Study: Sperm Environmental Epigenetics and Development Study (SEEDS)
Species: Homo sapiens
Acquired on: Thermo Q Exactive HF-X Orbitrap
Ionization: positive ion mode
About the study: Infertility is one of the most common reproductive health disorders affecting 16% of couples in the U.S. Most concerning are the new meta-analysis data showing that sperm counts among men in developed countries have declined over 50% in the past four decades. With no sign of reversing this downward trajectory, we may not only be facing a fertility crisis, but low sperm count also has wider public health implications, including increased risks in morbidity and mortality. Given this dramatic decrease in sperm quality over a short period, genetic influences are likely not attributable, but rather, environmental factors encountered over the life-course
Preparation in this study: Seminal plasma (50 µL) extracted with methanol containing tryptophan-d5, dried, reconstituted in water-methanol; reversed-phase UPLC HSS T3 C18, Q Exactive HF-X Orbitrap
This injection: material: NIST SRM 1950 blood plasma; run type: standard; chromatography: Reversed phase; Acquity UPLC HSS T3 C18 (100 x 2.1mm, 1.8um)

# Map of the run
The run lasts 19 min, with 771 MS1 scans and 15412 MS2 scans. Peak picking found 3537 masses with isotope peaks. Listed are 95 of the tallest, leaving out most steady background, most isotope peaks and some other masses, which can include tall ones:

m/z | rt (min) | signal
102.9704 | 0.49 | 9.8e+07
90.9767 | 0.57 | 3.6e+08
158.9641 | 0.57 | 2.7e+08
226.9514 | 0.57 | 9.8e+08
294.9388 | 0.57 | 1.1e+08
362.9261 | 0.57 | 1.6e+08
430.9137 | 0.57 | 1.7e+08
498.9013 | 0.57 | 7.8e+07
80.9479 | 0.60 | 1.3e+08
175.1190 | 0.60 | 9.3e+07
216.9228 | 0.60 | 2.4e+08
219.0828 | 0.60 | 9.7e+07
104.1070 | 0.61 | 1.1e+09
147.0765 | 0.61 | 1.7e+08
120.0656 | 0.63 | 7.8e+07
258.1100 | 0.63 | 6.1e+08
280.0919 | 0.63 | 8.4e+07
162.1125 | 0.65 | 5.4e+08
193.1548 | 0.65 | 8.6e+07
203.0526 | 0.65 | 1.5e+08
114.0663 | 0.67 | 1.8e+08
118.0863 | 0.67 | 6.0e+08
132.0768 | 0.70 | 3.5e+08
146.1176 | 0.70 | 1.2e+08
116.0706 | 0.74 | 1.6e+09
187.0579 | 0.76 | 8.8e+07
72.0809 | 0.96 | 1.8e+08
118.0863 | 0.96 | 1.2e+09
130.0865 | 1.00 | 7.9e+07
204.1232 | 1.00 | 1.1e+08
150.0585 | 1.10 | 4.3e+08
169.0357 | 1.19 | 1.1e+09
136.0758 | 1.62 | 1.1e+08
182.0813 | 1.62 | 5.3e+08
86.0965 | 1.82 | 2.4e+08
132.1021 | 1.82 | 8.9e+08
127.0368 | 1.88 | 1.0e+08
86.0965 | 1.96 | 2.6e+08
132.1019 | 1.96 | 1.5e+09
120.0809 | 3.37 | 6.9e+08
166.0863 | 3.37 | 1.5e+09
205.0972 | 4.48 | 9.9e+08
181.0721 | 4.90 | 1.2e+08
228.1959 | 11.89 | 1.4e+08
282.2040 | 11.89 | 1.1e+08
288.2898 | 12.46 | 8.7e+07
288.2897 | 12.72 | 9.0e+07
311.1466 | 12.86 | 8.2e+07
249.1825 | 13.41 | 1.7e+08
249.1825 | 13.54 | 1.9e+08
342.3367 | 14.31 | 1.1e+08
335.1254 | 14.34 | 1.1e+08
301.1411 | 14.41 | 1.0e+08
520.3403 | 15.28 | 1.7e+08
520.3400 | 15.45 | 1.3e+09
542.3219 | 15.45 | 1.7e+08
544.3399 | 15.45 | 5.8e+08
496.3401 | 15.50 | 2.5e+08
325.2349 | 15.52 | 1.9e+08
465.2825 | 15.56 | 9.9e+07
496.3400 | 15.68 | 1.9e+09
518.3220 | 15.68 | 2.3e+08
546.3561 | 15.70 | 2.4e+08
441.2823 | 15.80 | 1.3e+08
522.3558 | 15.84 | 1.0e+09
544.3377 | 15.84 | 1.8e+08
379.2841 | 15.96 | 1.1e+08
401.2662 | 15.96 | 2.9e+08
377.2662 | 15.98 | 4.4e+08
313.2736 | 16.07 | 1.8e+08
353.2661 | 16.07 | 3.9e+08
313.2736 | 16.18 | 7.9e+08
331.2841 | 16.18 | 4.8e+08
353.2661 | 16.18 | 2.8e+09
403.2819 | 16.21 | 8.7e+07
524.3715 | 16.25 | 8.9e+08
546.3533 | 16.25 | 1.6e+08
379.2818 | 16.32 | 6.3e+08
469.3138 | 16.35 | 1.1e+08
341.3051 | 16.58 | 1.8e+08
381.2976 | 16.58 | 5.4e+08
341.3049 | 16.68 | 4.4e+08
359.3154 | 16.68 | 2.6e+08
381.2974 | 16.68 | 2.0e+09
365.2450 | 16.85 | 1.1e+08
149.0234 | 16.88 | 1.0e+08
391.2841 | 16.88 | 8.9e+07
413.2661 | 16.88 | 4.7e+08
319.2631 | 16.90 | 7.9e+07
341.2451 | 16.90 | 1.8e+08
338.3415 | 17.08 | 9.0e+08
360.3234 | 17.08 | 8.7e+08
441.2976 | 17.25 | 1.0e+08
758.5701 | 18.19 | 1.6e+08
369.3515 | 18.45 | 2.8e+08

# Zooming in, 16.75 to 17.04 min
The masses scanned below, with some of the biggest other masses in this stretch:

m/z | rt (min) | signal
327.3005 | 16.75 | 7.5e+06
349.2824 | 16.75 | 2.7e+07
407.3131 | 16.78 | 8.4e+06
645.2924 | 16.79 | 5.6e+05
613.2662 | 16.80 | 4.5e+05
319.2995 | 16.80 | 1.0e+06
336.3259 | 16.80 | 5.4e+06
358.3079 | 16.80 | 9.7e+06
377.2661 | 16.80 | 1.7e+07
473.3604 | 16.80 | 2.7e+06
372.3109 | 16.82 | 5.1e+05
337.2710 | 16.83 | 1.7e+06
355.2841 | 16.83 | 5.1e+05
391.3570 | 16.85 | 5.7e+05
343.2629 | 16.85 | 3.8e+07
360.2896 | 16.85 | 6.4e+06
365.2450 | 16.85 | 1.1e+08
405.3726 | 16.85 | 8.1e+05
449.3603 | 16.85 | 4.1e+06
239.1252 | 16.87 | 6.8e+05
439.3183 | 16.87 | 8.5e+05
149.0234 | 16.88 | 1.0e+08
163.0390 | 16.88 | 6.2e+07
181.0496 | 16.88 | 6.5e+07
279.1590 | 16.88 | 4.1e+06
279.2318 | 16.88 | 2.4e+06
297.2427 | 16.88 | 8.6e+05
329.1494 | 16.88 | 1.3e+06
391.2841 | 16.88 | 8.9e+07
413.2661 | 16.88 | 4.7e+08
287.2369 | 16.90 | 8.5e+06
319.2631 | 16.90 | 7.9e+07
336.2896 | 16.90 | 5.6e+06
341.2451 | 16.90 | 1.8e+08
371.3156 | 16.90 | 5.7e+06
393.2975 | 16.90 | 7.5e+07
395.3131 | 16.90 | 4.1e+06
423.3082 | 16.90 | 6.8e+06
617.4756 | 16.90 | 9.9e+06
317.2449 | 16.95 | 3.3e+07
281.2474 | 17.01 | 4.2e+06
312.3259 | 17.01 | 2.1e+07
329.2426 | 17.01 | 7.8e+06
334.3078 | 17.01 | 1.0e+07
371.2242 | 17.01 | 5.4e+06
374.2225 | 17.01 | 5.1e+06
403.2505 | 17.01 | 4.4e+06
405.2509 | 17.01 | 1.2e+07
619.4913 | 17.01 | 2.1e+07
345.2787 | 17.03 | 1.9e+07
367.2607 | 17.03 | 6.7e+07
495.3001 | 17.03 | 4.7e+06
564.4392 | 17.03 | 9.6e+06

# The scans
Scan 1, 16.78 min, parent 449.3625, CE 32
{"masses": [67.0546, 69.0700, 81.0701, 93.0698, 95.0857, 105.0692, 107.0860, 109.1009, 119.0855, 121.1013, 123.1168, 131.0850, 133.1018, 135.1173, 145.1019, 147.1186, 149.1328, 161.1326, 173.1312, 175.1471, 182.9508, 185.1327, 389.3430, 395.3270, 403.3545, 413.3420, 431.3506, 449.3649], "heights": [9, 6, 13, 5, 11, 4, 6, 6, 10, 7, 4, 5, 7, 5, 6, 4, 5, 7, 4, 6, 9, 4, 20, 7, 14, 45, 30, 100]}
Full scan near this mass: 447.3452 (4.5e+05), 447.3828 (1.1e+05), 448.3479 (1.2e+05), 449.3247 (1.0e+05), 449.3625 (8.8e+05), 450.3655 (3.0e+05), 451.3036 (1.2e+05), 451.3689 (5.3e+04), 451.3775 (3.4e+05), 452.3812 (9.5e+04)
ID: Ion formula C28H49O4+; adduct and structure open. Estimated probability 0.97.
Peaks: m/z 67.0546 C5H7+ | m/z 69.0700 C5H9+ | m/z 81.0701 C6H9+ | m/z 93.0698 C7H9+ | m/z 95.0857 C7H11+ | m/z 105.0692 C8H9+ | m/z 107.0860 C8H11+ | m/z 109.1009 C8H13+ | m/z 119.0855 C9H11+ | m/z 121.1013 C9H13+ | m/z 123.1168 C9H15+ | m/z 131.0850 C10H11+ | m/z 133.1018 C10H13+ | m/z 135.1173 C10H15+ | m/z 145.1019 C11H13+ | m/z 149.1328 C11H17+ | m/z 161.1326 C12H17+ | m/z 185.1327 C14H17+ | m/z 389.3430 C26H45O2+ | m/z 413.3420 C28H45O2+ | m/z 449.3649 C28H49O4+ (precursor)

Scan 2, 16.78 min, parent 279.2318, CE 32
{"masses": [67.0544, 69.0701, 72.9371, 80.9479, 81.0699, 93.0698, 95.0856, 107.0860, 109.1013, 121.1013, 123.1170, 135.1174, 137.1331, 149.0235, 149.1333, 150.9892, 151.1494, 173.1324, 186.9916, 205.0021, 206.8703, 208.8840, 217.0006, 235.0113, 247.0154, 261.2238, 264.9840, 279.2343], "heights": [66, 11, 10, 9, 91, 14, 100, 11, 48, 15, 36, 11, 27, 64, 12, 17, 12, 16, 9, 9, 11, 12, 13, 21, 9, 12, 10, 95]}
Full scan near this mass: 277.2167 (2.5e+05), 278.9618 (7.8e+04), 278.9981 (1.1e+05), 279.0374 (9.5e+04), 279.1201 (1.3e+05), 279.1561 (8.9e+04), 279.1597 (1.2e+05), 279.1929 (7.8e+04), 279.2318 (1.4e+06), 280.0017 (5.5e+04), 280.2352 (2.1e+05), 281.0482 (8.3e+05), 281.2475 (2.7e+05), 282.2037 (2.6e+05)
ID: Candidate ion formulas, none certain: C18H31O2+, score 0.88. Assuming C18H31O2+: fragments: 149.1333 C11H17+, 137.1331 C10H17+, 135.1174 C10H15+, 123.1170 C9H15+, 121.1013 C9H13+, 109.1013 C8H13+, 107.0860 C8H11+, 95.0856 C7H11+, 93.0698 C7H9+, 81.0699 C6H9+, 69.0701 C5H9+, 67.0544 C5H7+. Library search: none.

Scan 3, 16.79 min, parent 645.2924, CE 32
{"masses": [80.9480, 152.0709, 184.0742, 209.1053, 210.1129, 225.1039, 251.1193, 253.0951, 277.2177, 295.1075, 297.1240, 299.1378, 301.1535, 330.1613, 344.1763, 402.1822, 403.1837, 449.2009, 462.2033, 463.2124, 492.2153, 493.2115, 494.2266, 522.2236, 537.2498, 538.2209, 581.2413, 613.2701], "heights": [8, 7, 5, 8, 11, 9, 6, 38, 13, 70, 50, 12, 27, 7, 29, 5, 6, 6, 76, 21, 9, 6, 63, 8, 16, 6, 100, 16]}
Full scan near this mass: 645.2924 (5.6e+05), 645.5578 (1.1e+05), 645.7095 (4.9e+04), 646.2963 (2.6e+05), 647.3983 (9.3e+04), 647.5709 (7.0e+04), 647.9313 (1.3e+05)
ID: Ion C35H41N4O8+, likely [M+H]+ of C35H40N4O8; structure open. Estimated probability 0.73.
Structure candidates for C35H40N4O8 [M+H]+, most likely first: C=CC1=C(C)C(=C(OC)c2[nH]c(C(OC)c3[nH]c(C=C4NC(=O)C(C)=C4C=C)c(C)c3CCC(=O)O)c(CCC(=O)O)c2C)NC1=O: 0.18 | not listed: 0.82
Peaks: m/z 152.0709 C8H10NO2+ | m/z 210.1129 C11H16NO3+ | m/z 253.0951 C12H15NO5+• | m/z 295.1075 C17H15N2O3+ | m/z 297.1240 C17H17N2O3+ | m/z 330.1613 C21H20N3O+ | m/z 344.1763 C22H22N3O+ | m/z 402.1822 C24H24N3O3+ | m/z 403.1837 C16H27N4O8+ | m/z 449.2009 C33H25N2+ | m/z 462.2033 C26H28N3O5+ | m/z 493.2115 C31H29N2O4+ | m/z 522.2236 C28H32N3O7+

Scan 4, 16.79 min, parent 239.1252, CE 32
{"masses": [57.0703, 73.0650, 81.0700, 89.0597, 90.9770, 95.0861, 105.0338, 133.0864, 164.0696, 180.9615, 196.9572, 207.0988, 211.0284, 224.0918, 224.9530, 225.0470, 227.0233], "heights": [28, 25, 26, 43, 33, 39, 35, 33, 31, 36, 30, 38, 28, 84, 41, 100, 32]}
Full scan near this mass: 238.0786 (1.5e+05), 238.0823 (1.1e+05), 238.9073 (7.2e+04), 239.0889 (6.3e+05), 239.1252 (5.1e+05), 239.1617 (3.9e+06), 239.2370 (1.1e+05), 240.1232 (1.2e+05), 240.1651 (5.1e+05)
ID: Likely metal adduct ion. Estimated probability 0.92. The spectrum may be mixed.

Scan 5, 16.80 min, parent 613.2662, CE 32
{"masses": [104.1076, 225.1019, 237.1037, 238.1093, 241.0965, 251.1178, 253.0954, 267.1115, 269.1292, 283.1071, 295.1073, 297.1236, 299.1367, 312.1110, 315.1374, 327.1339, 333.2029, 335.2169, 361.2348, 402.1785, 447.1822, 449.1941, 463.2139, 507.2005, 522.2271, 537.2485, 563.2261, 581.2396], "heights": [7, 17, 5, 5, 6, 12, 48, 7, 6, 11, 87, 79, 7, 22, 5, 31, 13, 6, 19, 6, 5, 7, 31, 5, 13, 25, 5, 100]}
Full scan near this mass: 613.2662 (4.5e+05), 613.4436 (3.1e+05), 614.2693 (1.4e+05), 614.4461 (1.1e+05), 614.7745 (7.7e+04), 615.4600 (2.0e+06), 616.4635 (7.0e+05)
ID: Ion C34H37N4O7+, likely [M+H]+ of C34H36N4O7; structure open. Estimated probability 0.91.
Peaks: m/z 104.1076 C5H14NO+ | m/z 225.1019 C14H13N2O+ | m/z 241.0965 C14H13N2O2+ | m/z 251.1178 C16H15N2O+ | m/z 253.0954 C12H15NO5+• | m/z 269.1292 C16H17N2O2+ | m/z 283.1071 C16H15N2O3+ | m/z 295.1073 C17H15N2O3+ | m/z 297.1236 C17H17N2O3+ | m/z 312.1110 C17H16N2O4+• | m/z 315.1374 C22H19O2+ | m/z 327.1339 C18H19N2O4+ | m/z 463.2139 C29H27N4O2+ | m/z 522.2271 C33H32NO5+ | m/z 537.2485 C32H33N4O4+ | m/z 581.2396 C33H33N4O6+

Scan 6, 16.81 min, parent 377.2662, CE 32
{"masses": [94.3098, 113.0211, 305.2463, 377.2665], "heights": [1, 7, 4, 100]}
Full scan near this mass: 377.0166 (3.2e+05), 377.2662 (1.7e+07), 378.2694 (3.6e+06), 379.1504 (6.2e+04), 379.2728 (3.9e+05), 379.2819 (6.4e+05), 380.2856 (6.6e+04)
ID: Tentatively the lipid FA 18:1 ester of lactic acid (C21H38O4, [M+Na]+). Estimated probability 0.61.
Peaks: m/z 113.0211 C3H6NaO3+ | m/z 305.2463 C18H34NaO2+ | m/z 377.2665 C21H38NaO4+ (precursor)

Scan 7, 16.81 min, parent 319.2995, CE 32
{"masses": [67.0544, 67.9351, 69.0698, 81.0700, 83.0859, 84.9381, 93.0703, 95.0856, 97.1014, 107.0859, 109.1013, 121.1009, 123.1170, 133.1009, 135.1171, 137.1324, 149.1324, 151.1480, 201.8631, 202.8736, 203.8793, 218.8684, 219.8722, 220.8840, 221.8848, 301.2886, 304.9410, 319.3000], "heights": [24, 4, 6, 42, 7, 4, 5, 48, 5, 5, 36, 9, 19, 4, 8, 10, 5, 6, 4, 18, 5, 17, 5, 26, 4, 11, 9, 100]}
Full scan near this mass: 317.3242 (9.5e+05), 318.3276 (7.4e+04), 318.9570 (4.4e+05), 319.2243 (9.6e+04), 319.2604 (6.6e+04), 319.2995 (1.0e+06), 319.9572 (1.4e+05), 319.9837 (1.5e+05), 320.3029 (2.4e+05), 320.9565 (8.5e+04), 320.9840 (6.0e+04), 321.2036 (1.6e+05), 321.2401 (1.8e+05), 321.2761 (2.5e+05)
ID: Ion formula probably C22H39O+. This ion alone may not settle the call. Estimated probability 0.66.
Peaks: m/z 67.0544 C5H7+ | m/z 69.0698 C5H9+ | m/z 81.0700 C6H9+ | m/z 83.0859 C6H11+ | m/z 93.0703 C7H9+ | m/z 95.0856 C7H11+ | m/z 97.1014 C7H13+ | m/z 107.0859 C8H11+ | m/z 109.1013 C8H13+ | m/z 121.1009 C9H13+ | m/z 123.1170 C9H15+ | m/z 133.1009 C10H13+ | m/z 135.1171 C10H15+ | m/z 137.1324 C10H17+ | m/z 149.1324 C11H17+ | m/z 151.1480 C11H19+ | m/z 301.2886 C22H37+ | m/z 319.3000 C22H39O+ (precursor)

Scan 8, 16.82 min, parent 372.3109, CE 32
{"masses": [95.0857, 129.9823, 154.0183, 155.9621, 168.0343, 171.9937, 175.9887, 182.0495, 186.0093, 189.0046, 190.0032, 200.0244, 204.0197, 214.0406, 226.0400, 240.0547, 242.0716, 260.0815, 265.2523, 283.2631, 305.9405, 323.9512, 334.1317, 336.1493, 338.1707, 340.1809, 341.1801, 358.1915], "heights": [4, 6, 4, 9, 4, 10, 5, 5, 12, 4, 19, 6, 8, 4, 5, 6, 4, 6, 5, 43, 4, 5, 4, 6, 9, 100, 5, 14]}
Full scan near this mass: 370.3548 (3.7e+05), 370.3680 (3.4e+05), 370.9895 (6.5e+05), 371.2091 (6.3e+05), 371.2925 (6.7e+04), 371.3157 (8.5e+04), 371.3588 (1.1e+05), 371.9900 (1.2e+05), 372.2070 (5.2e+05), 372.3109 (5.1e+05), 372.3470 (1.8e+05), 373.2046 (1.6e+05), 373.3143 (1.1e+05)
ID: Ion formula probably C21H42NO4+. Some main peaks are unassigned, so the spectrum may be mixed. The spectrum may be mixed.

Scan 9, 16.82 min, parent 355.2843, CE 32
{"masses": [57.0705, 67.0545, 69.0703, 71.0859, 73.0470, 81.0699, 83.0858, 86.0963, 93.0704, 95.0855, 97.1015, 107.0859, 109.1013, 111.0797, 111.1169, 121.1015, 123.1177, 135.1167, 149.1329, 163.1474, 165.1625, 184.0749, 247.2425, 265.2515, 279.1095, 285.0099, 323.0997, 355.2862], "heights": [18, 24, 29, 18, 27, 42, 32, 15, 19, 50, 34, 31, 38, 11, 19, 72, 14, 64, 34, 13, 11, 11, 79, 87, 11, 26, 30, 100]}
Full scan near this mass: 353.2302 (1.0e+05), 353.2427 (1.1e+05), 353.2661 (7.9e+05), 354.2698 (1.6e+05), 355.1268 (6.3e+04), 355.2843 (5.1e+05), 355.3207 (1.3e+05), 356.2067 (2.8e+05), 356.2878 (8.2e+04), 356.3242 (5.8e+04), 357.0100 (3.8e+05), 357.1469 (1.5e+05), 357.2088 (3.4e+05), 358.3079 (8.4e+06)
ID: Fragments with one fitting formula: 149.1329 C11H17+, 135.1167 C10H15+, 121.1015 C9H13+, 111.1169 C8H15+, 109.1013 C8H13+, 107.0859 C8H11+, 97.1015 C7H13+, 95.0855 C7H11+, 93.0704 C7H9+, 86.0963 C5H12N+, 83.0858 C6H11+, 81.0699 C6H9+, 71.0859 C5H11+, 69.0703 C5H9+, 67.0545 C5H7+, 57.0705 C4H9+. Formula: undetermined. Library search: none.

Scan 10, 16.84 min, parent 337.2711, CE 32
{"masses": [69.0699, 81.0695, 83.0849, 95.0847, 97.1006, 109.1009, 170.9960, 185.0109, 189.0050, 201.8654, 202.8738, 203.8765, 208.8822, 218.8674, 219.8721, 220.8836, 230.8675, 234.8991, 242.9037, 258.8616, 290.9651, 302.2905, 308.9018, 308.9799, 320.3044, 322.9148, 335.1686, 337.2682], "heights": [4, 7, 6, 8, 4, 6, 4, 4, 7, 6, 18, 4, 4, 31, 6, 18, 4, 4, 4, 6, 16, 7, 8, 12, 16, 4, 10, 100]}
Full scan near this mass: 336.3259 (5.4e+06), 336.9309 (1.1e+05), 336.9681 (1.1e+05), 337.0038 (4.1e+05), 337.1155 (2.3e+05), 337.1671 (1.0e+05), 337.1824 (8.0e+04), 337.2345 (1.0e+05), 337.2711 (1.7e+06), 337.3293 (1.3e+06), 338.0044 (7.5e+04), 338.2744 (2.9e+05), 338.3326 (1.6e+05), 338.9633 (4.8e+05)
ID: Fragments with one fitting formula: 109.1009 C8H13+, 81.0695 C6H9+, 69.0699 C5H9+. Formula: undetermined. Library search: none. The spectrum may be mixed.

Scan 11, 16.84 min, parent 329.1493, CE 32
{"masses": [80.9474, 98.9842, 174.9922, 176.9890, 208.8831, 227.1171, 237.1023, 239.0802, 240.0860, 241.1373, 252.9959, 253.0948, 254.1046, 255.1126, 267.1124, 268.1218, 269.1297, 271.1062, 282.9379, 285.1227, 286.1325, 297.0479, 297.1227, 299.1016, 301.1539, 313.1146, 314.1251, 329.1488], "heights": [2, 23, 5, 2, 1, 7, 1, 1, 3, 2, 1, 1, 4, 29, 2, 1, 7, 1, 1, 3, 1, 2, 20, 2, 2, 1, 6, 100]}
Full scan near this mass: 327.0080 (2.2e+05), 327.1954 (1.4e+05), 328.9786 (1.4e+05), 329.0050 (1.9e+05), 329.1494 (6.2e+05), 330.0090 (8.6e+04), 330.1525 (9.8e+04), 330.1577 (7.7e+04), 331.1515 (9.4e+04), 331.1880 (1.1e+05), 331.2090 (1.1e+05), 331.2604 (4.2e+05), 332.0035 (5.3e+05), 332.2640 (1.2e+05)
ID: Likely metal adduct ion. Estimated probability 0.52.

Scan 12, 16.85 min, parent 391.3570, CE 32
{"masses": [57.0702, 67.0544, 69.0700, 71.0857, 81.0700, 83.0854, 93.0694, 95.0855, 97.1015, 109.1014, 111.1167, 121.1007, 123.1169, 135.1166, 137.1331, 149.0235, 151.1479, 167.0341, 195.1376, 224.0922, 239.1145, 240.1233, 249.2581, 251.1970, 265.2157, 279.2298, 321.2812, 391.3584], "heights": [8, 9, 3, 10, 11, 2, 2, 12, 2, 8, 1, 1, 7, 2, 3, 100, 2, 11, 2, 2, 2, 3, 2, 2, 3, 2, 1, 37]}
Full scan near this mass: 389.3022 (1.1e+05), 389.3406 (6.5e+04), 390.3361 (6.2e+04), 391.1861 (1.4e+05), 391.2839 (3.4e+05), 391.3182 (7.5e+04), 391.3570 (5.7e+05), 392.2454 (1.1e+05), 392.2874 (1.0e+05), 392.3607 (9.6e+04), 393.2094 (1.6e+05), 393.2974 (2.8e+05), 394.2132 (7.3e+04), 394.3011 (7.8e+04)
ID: Ion formula C26H47O2+; adduct and structure open. Some main peaks are unassigned, so the spectrum may be mixed.

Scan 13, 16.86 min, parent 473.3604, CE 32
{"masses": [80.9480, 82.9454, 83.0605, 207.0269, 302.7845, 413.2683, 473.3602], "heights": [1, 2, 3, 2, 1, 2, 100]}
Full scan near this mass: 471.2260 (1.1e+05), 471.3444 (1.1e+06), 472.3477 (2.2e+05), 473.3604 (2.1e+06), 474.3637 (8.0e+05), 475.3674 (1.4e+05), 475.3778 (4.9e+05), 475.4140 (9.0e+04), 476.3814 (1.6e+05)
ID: Ion formula probably C28H50NaO4+. This ion alone may not settle the call.

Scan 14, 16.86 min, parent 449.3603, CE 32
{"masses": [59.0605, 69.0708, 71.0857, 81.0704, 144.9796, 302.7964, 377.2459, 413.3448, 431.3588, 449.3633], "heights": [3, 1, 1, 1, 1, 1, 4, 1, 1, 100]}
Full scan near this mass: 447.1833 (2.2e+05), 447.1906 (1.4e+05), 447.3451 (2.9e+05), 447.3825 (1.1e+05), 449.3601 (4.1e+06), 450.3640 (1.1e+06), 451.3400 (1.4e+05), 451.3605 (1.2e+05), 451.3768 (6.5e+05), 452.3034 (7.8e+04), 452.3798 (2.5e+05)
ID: Ion formula probably C26H50NaO4+. This spectrum alone may not be enough to confirm it.

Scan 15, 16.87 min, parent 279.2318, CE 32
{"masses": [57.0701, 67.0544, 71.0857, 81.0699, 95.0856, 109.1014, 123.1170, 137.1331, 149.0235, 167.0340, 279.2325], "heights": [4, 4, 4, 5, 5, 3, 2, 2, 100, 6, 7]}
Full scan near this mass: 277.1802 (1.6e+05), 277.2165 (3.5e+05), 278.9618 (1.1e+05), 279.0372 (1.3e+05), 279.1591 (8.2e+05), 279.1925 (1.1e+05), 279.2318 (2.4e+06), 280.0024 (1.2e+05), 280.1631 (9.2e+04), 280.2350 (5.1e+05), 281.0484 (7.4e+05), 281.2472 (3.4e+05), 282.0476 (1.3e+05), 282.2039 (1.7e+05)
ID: Ion formula C18H31O2+; adduct and structure open. Some main peaks are unassigned, so the spectrum may be mixed.

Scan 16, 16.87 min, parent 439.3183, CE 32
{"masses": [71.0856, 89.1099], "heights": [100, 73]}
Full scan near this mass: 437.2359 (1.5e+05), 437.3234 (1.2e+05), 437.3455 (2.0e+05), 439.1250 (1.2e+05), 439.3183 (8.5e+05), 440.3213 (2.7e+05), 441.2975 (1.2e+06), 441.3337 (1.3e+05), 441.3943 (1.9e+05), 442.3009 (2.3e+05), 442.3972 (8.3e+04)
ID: Ion C27H44NaO3+, likely [M+Na]+ of C27H44O3; structure open. This ion alone may not settle the call. Estimated probability 0.72.
Peaks: m/z 71.0856 C5H11+

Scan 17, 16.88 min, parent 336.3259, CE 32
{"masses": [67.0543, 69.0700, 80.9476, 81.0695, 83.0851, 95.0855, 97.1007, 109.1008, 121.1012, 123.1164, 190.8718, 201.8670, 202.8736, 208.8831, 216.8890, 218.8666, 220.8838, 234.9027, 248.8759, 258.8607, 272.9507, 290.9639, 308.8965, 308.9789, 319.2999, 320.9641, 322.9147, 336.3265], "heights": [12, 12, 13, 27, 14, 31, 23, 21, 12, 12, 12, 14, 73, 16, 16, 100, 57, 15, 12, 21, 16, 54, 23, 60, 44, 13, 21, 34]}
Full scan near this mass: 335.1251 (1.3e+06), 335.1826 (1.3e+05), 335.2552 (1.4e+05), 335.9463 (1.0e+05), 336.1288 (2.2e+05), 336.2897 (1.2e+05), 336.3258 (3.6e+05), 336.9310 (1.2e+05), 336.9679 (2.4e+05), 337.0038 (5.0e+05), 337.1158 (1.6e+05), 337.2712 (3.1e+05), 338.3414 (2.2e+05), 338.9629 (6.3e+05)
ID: Ion formula C22H42NO+; adduct and structure open. This scan alone may not settle the call. The spectrum may be mixed.

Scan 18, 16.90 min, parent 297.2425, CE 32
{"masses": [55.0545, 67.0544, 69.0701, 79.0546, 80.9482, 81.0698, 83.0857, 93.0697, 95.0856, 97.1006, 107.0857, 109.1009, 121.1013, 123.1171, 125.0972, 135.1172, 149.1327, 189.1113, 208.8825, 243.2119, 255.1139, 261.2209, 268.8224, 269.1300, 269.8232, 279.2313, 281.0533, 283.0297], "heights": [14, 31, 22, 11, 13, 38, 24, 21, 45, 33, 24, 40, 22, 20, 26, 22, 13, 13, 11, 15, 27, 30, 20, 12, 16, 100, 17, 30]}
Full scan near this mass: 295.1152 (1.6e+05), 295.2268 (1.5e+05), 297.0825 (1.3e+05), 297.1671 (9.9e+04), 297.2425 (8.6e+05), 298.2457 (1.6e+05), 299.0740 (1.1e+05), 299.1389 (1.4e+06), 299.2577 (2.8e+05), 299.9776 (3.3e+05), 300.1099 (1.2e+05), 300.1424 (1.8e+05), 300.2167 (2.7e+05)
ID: Tentatively the lipid FA 18:2;O (C18H32O3, [M+H]+). Estimated probability 0.51.
Peaks: m/z 55.0545 C4H7+ | m/z 67.0544 C5H7+ | m/z 69.0701 C5H9+ | m/z 79.0546 C6H7+ | m/z 81.0698 C6H9+ | m/z 83.0857 C6H11+ | m/z 93.0697 C7H9+ | m/z 95.0856 C7H11+ | m/z 97.1006 C7H13+ | m/z 107.0857 C8H11+ | m/z 109.1009 C8H13+ | m/z 121.1013 C9H13+ | m/z 123.1171 C9H15+ | m/z 135.1172 C10H15+ | m/z 149.1327 C11H17+ | m/z 243.2119 C18H27+ | m/z 261.2209 C18H29O+ | m/z 279.2313 C18H31O2+

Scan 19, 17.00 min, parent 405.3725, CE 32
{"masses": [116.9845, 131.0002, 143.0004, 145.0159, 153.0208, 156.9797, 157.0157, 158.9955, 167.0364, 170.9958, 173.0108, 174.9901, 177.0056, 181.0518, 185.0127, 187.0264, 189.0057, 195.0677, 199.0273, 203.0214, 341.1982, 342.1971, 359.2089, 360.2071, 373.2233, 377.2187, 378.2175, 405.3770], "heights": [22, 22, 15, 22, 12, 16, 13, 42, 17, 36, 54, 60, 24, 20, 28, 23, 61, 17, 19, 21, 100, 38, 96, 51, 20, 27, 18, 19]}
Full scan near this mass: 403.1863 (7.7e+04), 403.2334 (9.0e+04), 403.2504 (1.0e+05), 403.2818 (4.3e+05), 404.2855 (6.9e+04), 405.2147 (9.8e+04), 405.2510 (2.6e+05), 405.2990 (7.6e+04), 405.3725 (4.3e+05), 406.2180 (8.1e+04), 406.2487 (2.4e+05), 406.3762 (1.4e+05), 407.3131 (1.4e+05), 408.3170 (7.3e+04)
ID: Ion formula probably C27H49O2+. This scan alone may not settle the call. Some main peaks are unassigned, so the spectrum may be mixed. The spectrum may be mixed.

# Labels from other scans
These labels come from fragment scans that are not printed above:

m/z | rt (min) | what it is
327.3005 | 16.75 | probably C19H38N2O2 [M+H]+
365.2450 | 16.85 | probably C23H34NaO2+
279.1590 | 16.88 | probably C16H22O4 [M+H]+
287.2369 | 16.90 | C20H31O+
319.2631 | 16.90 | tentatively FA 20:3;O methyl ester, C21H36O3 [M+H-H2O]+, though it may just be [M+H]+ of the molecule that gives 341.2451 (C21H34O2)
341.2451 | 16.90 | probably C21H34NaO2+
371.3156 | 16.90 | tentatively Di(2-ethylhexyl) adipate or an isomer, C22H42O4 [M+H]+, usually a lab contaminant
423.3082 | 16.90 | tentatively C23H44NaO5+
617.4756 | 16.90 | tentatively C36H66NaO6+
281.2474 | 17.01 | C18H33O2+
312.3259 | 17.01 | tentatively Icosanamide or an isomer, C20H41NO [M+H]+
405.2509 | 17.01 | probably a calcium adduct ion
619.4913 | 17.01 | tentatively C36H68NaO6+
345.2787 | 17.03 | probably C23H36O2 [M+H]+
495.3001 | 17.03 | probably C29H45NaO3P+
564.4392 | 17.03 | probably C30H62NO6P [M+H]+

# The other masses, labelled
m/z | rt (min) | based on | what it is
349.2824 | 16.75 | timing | probably [M+Na]+ of the molecule that gives 327.3005 (C19H38N2O2)
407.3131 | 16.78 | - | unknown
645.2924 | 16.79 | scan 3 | probably C35H40N4O8 [M+H]+
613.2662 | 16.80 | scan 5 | probably C34H36N4O7 [M+H]+
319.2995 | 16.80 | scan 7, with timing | probably [M+H-NH3]+ of the molecule that gives 336.3259 (C22H41NO)
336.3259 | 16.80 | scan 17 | probably C22H42NO+ (the spectrum may be mixed), which with 358.3079 and 319.2995 fits [M+H]+ of C22H41NO
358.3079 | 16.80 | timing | probably [M+Na]+ of the molecule that gives 336.3259 (C22H41NO)
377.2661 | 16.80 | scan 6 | tentatively FA 18:1 ester of lactic acid, C21H38O4 [M+Na]+
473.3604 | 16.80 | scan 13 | tentatively C28H50NaO4+
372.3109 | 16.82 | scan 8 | tentatively C21H42NO4+ (the spectrum may be mixed)
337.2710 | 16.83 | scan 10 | unknown
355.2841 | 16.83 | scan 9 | unknown
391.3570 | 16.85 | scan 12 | probably C26H47O2+ (the spectrum may be mixed)
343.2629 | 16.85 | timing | probably [M+H]+ of the molecule that gives 365.2450 (C23H34O2)
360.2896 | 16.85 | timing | probably [M+NH4]+ of the molecule that gives 365.2450 (C23H34O2)
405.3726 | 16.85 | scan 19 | tentatively C27H49O2+ (the spectrum may be mixed)
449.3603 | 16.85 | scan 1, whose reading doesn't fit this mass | unknown
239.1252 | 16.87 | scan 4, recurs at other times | probably a metal adduct ion (perhaps background, or a peak's tail)
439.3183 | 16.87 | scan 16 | probably C27H44O3 [M+Na]+
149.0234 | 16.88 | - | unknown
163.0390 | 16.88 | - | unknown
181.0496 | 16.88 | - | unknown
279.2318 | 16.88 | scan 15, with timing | probably [M+H-H2O]+ of the molecule that gives 297.2427 (tentatively FA 18:2;O)
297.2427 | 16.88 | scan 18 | tentatively FA 18:2;O, C18H32O3 [M+H]+
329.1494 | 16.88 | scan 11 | probably a metal adduct ion
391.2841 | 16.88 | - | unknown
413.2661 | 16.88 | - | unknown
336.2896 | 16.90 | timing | probably [M+NH4]+ of the molecule that gives 341.2451 (C21H34O2)
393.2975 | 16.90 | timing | probably [M+Na]+ of the molecule that gives 371.3156 (tentatively Di(2-ethylhexyl) adipate or an isomer), usually a lab contaminant
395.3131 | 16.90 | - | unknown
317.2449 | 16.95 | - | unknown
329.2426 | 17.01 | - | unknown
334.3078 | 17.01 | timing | probably [M+Na]+ of the molecule that gives 312.3259 (tentatively Icosanamide or an isomer)
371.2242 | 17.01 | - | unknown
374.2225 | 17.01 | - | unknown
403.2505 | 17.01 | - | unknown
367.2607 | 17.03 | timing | probably [M+Na]+ of the molecule that gives 345.2787 (C23H36O2)

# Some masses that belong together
- At 16.75 min, 2 masses probably come from one molecule, C19H38N2O2: 327.3005 [M+H]+ and 349.2824 [M+Na]+.
- At 16.80 min, 3 masses probably come from one molecule, C22H41NO: 336.3259 [M+H]+, 358.3079 [M+Na]+ and 319.2995 [M+H-NH3]+.
- At 16.85 min, 3 masses probably come from one molecule, C23H34O2: 365.2450 [M+Na]+, 343.2629 [M+H]+ and 360.2896 [M+NH4]+.
- At 16.88 min, 2 masses probably come from one molecule, tentatively FA 18:2;O (C18H32O3): 297.2427 [M+H]+ and 279.2318 [M+H-H2O]+.
- At 16.90 min, 2 masses probably come from one molecule, tentatively Di(2-ethylhexyl) adipate or an isomer (C22H42O4), usually a lab contaminant: 371.3156 [M+H]+ and 393.2975 [M+Na]+.
- At 16.90 min, 2 masses probably come from one molecule, C21H34O2: 341.2451 [M+Na]+ and 336.2896 [M+NH4]+.
- At 17.01 min, 2 masses probably come from one molecule, tentatively Icosanamide or an isomer (C20H41NO): 312.3259 [M+H]+ and 334.3078 [M+Na]+.
- At 17.03 min, 2 masses probably come from one molecule, C23H36O2: 345.2787 [M+H]+ and 367.2607 [M+Na]+.